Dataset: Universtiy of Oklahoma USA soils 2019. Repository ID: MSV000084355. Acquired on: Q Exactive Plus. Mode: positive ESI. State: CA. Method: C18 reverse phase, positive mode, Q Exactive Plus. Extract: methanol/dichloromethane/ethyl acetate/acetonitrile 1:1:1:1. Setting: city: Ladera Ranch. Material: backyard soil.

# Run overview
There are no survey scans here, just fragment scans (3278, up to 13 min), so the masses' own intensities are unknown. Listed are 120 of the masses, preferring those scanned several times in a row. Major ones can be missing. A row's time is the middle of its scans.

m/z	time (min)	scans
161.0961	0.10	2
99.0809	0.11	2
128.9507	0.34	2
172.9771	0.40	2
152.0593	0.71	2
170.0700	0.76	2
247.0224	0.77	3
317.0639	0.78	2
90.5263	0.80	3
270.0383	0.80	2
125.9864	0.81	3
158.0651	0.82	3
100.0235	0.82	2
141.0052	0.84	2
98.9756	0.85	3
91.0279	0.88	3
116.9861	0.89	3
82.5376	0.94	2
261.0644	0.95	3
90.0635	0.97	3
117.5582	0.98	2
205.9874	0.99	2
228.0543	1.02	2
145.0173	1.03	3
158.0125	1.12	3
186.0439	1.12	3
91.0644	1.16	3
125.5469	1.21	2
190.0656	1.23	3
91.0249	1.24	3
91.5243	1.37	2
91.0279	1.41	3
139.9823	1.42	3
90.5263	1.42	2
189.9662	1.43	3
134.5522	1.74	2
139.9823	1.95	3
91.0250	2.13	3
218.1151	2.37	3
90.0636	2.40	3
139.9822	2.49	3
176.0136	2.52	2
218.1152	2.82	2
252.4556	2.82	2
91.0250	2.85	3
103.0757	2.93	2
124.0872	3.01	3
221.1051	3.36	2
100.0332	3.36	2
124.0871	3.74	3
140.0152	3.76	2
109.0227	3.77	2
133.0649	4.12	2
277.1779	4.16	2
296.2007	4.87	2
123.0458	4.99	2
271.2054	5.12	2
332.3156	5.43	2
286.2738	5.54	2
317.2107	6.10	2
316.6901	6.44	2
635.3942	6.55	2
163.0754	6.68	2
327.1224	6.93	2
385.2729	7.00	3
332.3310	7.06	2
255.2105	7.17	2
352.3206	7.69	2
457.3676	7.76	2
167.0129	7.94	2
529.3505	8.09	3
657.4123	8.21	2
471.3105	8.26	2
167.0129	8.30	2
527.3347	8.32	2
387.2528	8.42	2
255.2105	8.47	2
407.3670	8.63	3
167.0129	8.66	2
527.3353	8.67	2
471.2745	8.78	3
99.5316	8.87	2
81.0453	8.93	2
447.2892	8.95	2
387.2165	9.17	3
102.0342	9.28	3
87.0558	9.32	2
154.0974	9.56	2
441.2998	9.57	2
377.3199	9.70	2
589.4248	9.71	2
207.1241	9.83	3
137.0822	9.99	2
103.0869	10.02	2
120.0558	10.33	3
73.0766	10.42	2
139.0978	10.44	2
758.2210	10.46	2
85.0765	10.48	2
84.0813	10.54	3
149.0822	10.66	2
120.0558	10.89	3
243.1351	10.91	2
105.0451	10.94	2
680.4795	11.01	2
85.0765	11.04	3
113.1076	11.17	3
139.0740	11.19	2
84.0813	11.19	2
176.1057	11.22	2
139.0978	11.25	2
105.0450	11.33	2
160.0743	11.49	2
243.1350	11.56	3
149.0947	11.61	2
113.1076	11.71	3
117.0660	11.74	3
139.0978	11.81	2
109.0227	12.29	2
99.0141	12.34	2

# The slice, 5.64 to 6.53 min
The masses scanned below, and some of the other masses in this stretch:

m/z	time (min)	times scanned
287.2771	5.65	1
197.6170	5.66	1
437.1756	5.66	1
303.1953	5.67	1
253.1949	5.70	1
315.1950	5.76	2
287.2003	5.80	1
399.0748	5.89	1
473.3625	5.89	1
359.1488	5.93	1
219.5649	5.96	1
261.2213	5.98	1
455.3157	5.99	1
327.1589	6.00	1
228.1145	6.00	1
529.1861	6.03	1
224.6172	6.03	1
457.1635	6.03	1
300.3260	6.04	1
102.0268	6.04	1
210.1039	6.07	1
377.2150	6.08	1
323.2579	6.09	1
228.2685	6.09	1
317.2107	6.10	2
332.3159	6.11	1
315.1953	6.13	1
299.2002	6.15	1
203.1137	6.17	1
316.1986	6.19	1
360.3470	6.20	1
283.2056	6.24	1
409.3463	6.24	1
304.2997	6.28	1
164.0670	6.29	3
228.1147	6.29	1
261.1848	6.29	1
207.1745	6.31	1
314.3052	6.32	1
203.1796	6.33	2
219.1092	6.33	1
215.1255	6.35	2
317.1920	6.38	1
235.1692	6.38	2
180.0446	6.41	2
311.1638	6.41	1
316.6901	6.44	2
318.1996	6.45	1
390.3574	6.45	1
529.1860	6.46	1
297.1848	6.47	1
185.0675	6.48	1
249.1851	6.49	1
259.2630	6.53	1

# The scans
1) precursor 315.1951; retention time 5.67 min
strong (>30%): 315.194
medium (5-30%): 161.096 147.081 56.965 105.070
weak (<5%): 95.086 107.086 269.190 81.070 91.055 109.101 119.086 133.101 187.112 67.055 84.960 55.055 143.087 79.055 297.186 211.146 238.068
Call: Composition C20H27O3+; not identified further.
Annotated peaks:
  315.194 precursor
  297.186 C20H25O2+ (H2O lost)
  269.190 C19H25O+ (CH2O2 lost)
  187.112 C13H15O+
  161.096 C11H13O+
  147.081 C10H11O+
  143.087 C11H11+
  133.101 C10H13+
  119.086 C9H11+
  109.101 C8H13+
  107.086 C8H11+
  105.070 C8H9+
  95.086 C7H11+
  91.055 C7H7+
  81.070 C6H9+
  79.055 C6H7+
  67.055 C5H7+
  55.055 C4H7+

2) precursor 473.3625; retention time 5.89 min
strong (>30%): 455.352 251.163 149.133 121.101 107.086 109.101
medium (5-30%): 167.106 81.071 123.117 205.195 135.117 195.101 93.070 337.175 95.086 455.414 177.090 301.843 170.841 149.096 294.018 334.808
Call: Likely formula C30H48O4 ([M+H]+, ion C30H49O4+).
Annotated peaks:
  455.352 C30H47O3+ (H2O lost)
  205.195 C15H25+
  195.101 C11H15O3+
  177.090 C11H13O2+
  167.106 C10H15O2+
  149.133 C11H17+
  149.096 C10H13O+
  135.117 C10H15+
  123.117 C9H15+
  121.101 C9H13+
  109.101 C8H13+
  107.086 C8H11+
  95.086 C7H11+
  93.070 C7H9+
  81.071 C6H9+

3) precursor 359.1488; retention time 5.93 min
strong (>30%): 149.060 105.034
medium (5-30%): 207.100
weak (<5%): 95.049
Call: Likely Triethylene glycol dibenzoate, O=C(OCCOCCOCCOC(=O)c1ccccc1)c1ccccc1 or a close isomer (C20H22O6, [M+H]+).
Candidates for C20H22O6 [M+H]+, with the chance of each:
  Triethylene glycol dibenzoate, O=C(OCCOCCOCCOC(=O)c1ccccc1)c1ccccc1 (0.48)
  other (0.52)
Annotated peaks:
  149.060 C9H9O2+
  105.034 C7H5O+

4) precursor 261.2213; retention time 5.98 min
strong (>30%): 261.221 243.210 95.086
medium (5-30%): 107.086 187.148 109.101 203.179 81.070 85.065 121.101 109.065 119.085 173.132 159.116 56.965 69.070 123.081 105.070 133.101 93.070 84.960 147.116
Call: Composition C18H29O+; not identified further.
Annotated peaks:
  261.221 precursor
  203.179 C15H23+ (C3H6O lost)
  187.148 C14H19+ (C4H10O lost)
  173.132 C13H17+ (C5H12O lost)
  159.116 C12H15+
  147.116 C11H15+
  133.101 C10H13+
  123.081 C8H11O+
  121.101 C9H13+
  119.085 C9H11+
  109.101 C8H13+
  109.065 C7H9O+
  107.086 C8H11+
  105.070 C8H9+
  95.086 C7H11+
  93.070 C7H9+
  85.065 C5H9O+
  81.070 C6H9+
  69.070 C5H9+

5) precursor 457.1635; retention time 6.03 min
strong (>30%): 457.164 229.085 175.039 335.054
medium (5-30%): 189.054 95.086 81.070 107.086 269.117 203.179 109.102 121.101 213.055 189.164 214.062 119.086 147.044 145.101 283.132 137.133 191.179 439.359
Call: Possibly a dimer of the ion at 229.085. Small ions: 145.101 C11H13+, 137.133 C10H17+, 121.101 C9H13+, 119.086 C9H11+, 109.102 C8H13+, 107.086 C8H11+, 95.086 C7H11+, 81.070 C6H9+. Formula candidates: C28H25O6+ 0.32; C20H29N2O8S+ 0.17. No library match.

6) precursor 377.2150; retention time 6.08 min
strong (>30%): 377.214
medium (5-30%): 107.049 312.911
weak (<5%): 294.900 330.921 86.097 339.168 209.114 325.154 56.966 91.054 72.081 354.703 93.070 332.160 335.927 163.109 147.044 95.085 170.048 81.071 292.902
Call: Small ions: 107.049 C7H7O+, 93.070 C7H9+, 91.054 C7H7+, 86.097 C5H12N+, 72.081 C4H10N+. No confident formula. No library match.

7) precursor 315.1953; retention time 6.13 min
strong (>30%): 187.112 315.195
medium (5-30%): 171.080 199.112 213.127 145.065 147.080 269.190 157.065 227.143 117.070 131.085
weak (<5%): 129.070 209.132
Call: 1,4a-dimethyl-9-oxo-7-propan-2-yl-3,4,10,10a-tetrahydro-2H-phenanthrene-1-carboxylic acid, C20H26O3, [M+H]+, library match (level 2). SMILES c1cc(C(C)C)cc2c1C1(C)CCCC(C)(C(=O)O)C1CC2=O. Belongs to Lipids and lipid-like molecules / Prenol lipids.
Annotated peaks:
  315.195 precursor
  269.190 C19H25O+ (CH2O2 lost)
  227.143 C16H19O+ (C4H8O2 lost)
  213.127 C15H17O+
  209.132 C16H17+
  199.112 C14H15O+
  187.112 C13H15O+
  171.080 C12H11O+
  157.065 C11H9O+
  147.080 C10H11O+
  145.065 C10H9O+
  131.085 C10H11+
  129.070 C10H9+
  117.070 C9H9+

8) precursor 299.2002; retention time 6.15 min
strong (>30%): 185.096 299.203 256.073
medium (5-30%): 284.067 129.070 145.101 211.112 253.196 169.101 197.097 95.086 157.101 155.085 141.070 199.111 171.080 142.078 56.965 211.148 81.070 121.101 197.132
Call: Neutral losses: CH2O2 to 253.196. Small ions: 169.101 C13H13+, 157.101 C12H13+, 155.085 C12H11+, 145.101 C11H13+, 141.070 C11H9+, 129.070 C10H9+, 121.101 C9H13+, 95.086 C7H11+, 81.070 C6H9+. No confident formula. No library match.

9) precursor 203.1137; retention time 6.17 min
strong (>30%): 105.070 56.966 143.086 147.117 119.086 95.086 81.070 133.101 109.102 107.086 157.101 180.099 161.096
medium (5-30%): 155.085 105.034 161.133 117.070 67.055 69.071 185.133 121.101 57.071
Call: Small ions: 133.101 C10H13+, 119.086 C9H11+, 105.070 C8H9+. No confident formula. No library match.

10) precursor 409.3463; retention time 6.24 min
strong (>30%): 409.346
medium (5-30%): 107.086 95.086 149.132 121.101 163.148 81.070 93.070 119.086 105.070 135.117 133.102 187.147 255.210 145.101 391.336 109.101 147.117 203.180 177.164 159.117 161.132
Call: Composition C29H45O+; not identified further.
Annotated peaks:
  409.346 precursor
  391.336 C29H43+ (H2O lost)
  203.180 C15H23+
  177.164 C13H21+
  163.148 C12H19+
  161.132 C12H17+
  159.117 C12H15+
  149.132 C11H17+
  147.117 C11H15+
  145.101 C11H13+
  135.117 C10H15+
  133.102 C10H13+
  121.101 C9H13+
  119.086 C9H11+
  109.101 C8H13+
  107.086 C8H11+
  105.070 C8H9+
  95.086 C7H11+
  93.070 C7H9+
  81.070 C6H9+

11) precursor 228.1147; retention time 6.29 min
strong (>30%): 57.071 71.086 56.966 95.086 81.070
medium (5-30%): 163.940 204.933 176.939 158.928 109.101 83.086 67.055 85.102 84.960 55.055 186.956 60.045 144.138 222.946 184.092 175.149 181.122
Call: Small ions: 109.101 C8H13+, 95.086 C7H11+, 85.102 C6H13+, 83.086 C6H11+, 81.070 C6H9+, 71.086 C5H11+, 60.045 C2H6NO+, 57.071 C4H9+, 55.055 C4H7+. No confident formula. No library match.

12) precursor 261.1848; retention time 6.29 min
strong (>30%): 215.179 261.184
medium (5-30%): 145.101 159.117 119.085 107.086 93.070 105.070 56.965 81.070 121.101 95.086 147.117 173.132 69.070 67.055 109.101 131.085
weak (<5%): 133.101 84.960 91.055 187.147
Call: Composition C17H25O2+; not identified further.
Annotated peaks:
  261.184 precursor
  215.179 C16H23+ (CH2O2 lost)
  173.132 C13H17+ (C4H8O2 lost)
  159.117 C12H15+
  147.117 C11H15+
  145.101 C11H13+
  133.101 C10H13+
  131.085 C10H11+
  121.101 C9H13+
  119.085 C9H11+
  109.101 C8H13+
  107.086 C8H11+
  105.070 C8H9+
  95.086 C7H11+
  93.070 C7H9+
  81.070 C6H9+
  69.070 C5H9+
  67.055 C5H7+

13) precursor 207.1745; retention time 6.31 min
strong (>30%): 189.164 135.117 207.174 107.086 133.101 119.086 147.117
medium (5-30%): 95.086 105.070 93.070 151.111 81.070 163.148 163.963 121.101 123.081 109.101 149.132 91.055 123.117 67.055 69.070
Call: Composition C14H23O+; not identified further.
Annotated peaks:
  207.174 precursor
  189.164 C14H21+ (H2O lost)
  163.148 C12H19+ (C2H4O lost)
  151.111 C10H15O+ (C4H8 lost)
  149.132 C11H17+ (C3H6O lost)
  147.117 C11H15+ (C3H8O lost)
  135.117 C10H15+ (C4H8O lost)
  133.101 C10H13+ (C4H10O lost)
  123.117 C9H15+ (C5H8O lost)
  123.081 C8H11O+ (C6H12 lost)
  121.101 C9H13+ (C5H10O lost)
  119.086 C9H11+ (C5H12O lost)
  109.101 C8H13+ (C6H10O lost)
  107.086 C8H11+
  105.070 C8H9+
  95.086 C7H11+
  93.070 C7H9+
  91.055 C7H7+
  81.070 C6H9+
  69.070 C5H9+
  67.055 C5H7+

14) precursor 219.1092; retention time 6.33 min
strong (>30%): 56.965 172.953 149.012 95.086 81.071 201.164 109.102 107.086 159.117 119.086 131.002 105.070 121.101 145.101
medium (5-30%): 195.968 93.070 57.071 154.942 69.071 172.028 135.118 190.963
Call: Small ions: 159.117 C12H15+, 145.101 C11H13+, 121.101 C9H13+, 119.086 C9H11+, 109.102 C8H13+, 107.086 C8H11+, 105.070 C8H9+, 95.086 C7H11+, 93.070 C7H9+, 81.071 C6H9+, 69.071 C5H9+, 57.071 C4H9+. No confident formula. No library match.

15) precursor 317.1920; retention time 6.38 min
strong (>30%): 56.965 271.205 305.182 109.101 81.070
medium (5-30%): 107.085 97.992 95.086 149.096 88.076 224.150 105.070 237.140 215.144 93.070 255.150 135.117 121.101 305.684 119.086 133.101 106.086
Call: Small ions: 149.096 C10H13O+, 135.117 C10H15+, 133.101 C10H13+, 121.101 C9H13+, 119.086 C9H11+, 109.101 C8H13+, 107.085 C8H11+, 106.086 C4H12NO2+, 105.070 C8H9+, 95.086 C7H11+, 93.070 C7H9+, 88.076 C4H10NO+, 81.070 C6H9+. No confident formula. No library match.

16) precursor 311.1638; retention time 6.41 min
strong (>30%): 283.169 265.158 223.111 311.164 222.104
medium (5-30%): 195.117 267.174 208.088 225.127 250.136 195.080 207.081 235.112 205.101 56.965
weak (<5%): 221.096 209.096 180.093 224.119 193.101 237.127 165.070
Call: Composition C20H23O3+; not identified further.
Annotated peaks:
  311.164 precursor
  283.169 C19H23O2+ (CO lost)
  267.174 C19H23O+ (CO2 lost)
  265.158 C19H21O+ (CH2O2 lost)
  250.136 C18H18O+•
  237.127 C17H17O+ (C3H6O2 lost)
  235.112 C17H15O+ (C3H8O2 lost)
  225.127 C16H17O+ (C4H6O2 lost)
  223.111 C16H15O+ (C4H8O2 lost)
  222.104 C16H14O+•
  221.096 C16H13O+ (C4H10O2 lost)
  209.096 C15H13O+
  208.088 C15H12O+•
  207.081 C15H11O+
  205.101 C16H13+
  195.117 C15H15+
  195.080 C14H11O+
  193.101 C15H13+

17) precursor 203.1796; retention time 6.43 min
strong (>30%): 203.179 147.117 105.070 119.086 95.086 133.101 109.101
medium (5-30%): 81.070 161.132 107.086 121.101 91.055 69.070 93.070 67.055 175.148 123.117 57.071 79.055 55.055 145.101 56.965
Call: Composition C15H23+; not identified further.
Annotated peaks:
  203.179 precursor
  175.148 C13H19+ (C2H4 lost)
  161.132 C12H17+ (C3H6 lost)
  147.117 C11H15+ (C4H8 lost)
  145.101 C11H13+ (C4H10 lost)
  133.101 C10H13+ (C5H10 lost)
  123.117 C9H15+ (C6H8 lost)
  121.101 C9H13+ (C6H10 lost)
  119.086 C9H11+ (C6H12 lost)
  109.101 C8H13+ (C7H10 lost)
  107.086 C8H11+ (C7H12 lost)
  105.070 C8H9+ (C7H14 lost)
  95.086 C7H11+
  93.070 C7H9+
  91.055 C7H7+
  81.070 C6H9+
  79.055 C6H7+
  69.070 C5H9+
  67.055 C5H7+
  57.071 C4H9+
  55.055 C4H7+

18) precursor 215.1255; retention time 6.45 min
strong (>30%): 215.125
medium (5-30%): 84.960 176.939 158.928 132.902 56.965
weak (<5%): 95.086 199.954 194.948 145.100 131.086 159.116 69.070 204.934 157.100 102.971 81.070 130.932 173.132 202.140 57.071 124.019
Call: Likely inorganic or metal-containing ion. This scan alone may not settle the call.

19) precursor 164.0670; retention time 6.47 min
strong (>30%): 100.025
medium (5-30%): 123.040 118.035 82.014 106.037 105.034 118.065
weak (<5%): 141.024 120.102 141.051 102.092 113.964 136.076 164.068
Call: Reads as magnesium adduct ion (MgC6H10N3O+).

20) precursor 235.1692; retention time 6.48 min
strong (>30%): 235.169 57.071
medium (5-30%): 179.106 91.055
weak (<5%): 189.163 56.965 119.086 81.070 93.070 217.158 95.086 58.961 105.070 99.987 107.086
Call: Composition C15H23O2+; not identified further.
Annotated peaks:
  235.169 precursor
  217.158 C15H21O+ (H2O lost)
  189.163 C14H21+ (CH2O2 lost)
  179.106 C11H15O2+ (C4H8 lost)
  119.086 C9H11+
  95.086 C7H11+
  93.070 C7H9+
  91.055 C7H7+
  81.070 C6H9+
  57.071 C4H9+

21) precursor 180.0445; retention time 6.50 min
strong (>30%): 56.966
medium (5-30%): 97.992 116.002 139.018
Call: Reads as calcium adduct ion (CaC6H10N3O+).

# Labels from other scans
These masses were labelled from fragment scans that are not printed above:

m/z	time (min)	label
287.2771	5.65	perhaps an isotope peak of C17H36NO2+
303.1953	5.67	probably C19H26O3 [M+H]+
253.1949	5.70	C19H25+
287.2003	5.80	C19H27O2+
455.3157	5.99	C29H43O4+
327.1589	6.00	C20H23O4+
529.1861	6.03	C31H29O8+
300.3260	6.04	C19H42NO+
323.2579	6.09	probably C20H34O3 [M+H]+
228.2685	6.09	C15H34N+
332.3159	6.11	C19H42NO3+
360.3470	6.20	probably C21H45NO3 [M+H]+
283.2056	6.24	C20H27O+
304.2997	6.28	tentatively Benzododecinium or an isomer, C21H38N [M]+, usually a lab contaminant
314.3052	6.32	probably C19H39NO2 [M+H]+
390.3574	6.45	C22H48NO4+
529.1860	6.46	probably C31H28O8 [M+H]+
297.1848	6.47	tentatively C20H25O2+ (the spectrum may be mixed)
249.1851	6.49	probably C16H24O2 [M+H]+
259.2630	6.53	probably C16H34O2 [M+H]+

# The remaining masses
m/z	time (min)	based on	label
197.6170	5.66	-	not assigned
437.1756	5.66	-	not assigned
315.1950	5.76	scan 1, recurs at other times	C20H27O3+ (perhaps background, or a peak's tail)
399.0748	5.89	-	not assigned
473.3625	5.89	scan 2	probably C30H48O4 [M+H]+
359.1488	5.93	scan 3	likely Triethylene glycol dibenzoate or an isomer, C20H22O6 [M+H]+, usually a lab contaminant
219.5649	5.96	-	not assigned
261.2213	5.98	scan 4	C18H29O+
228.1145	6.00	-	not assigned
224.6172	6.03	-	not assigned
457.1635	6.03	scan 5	not assigned
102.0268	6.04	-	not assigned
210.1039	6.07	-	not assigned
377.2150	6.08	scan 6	not assigned
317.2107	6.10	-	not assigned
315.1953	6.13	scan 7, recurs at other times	putatively 1,4a-dimethyl-9-oxo-7-propan-2-yl-3,4,10,10a-tetrahydro-2H-phenanthrene-1-carboxylic acid, C20H26O3 [M+H]+ (perhaps background, or a peak's tail)
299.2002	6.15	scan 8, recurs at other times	not assigned (perhaps background, or a peak's tail)
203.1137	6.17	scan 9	not assigned
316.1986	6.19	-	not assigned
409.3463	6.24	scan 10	C29H45O+
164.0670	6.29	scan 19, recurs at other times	probably a magnesium adduct ion (perhaps background, or a peak's tail)
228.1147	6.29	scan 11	not assigned
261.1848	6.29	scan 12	C17H25O2+
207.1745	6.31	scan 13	C14H23O+
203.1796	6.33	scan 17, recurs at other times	C15H23+ (perhaps background, or a peak's tail)
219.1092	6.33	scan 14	not assigned
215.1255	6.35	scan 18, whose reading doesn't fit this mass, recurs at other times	not assigned (perhaps background, or a peak's tail)
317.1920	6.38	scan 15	not assigned
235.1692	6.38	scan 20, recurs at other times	C15H23O2+ (perhaps background, or a peak's tail)
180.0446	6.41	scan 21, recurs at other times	probably a calcium adduct ion (perhaps background, or a peak's tail)
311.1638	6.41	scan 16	C20H23O3+
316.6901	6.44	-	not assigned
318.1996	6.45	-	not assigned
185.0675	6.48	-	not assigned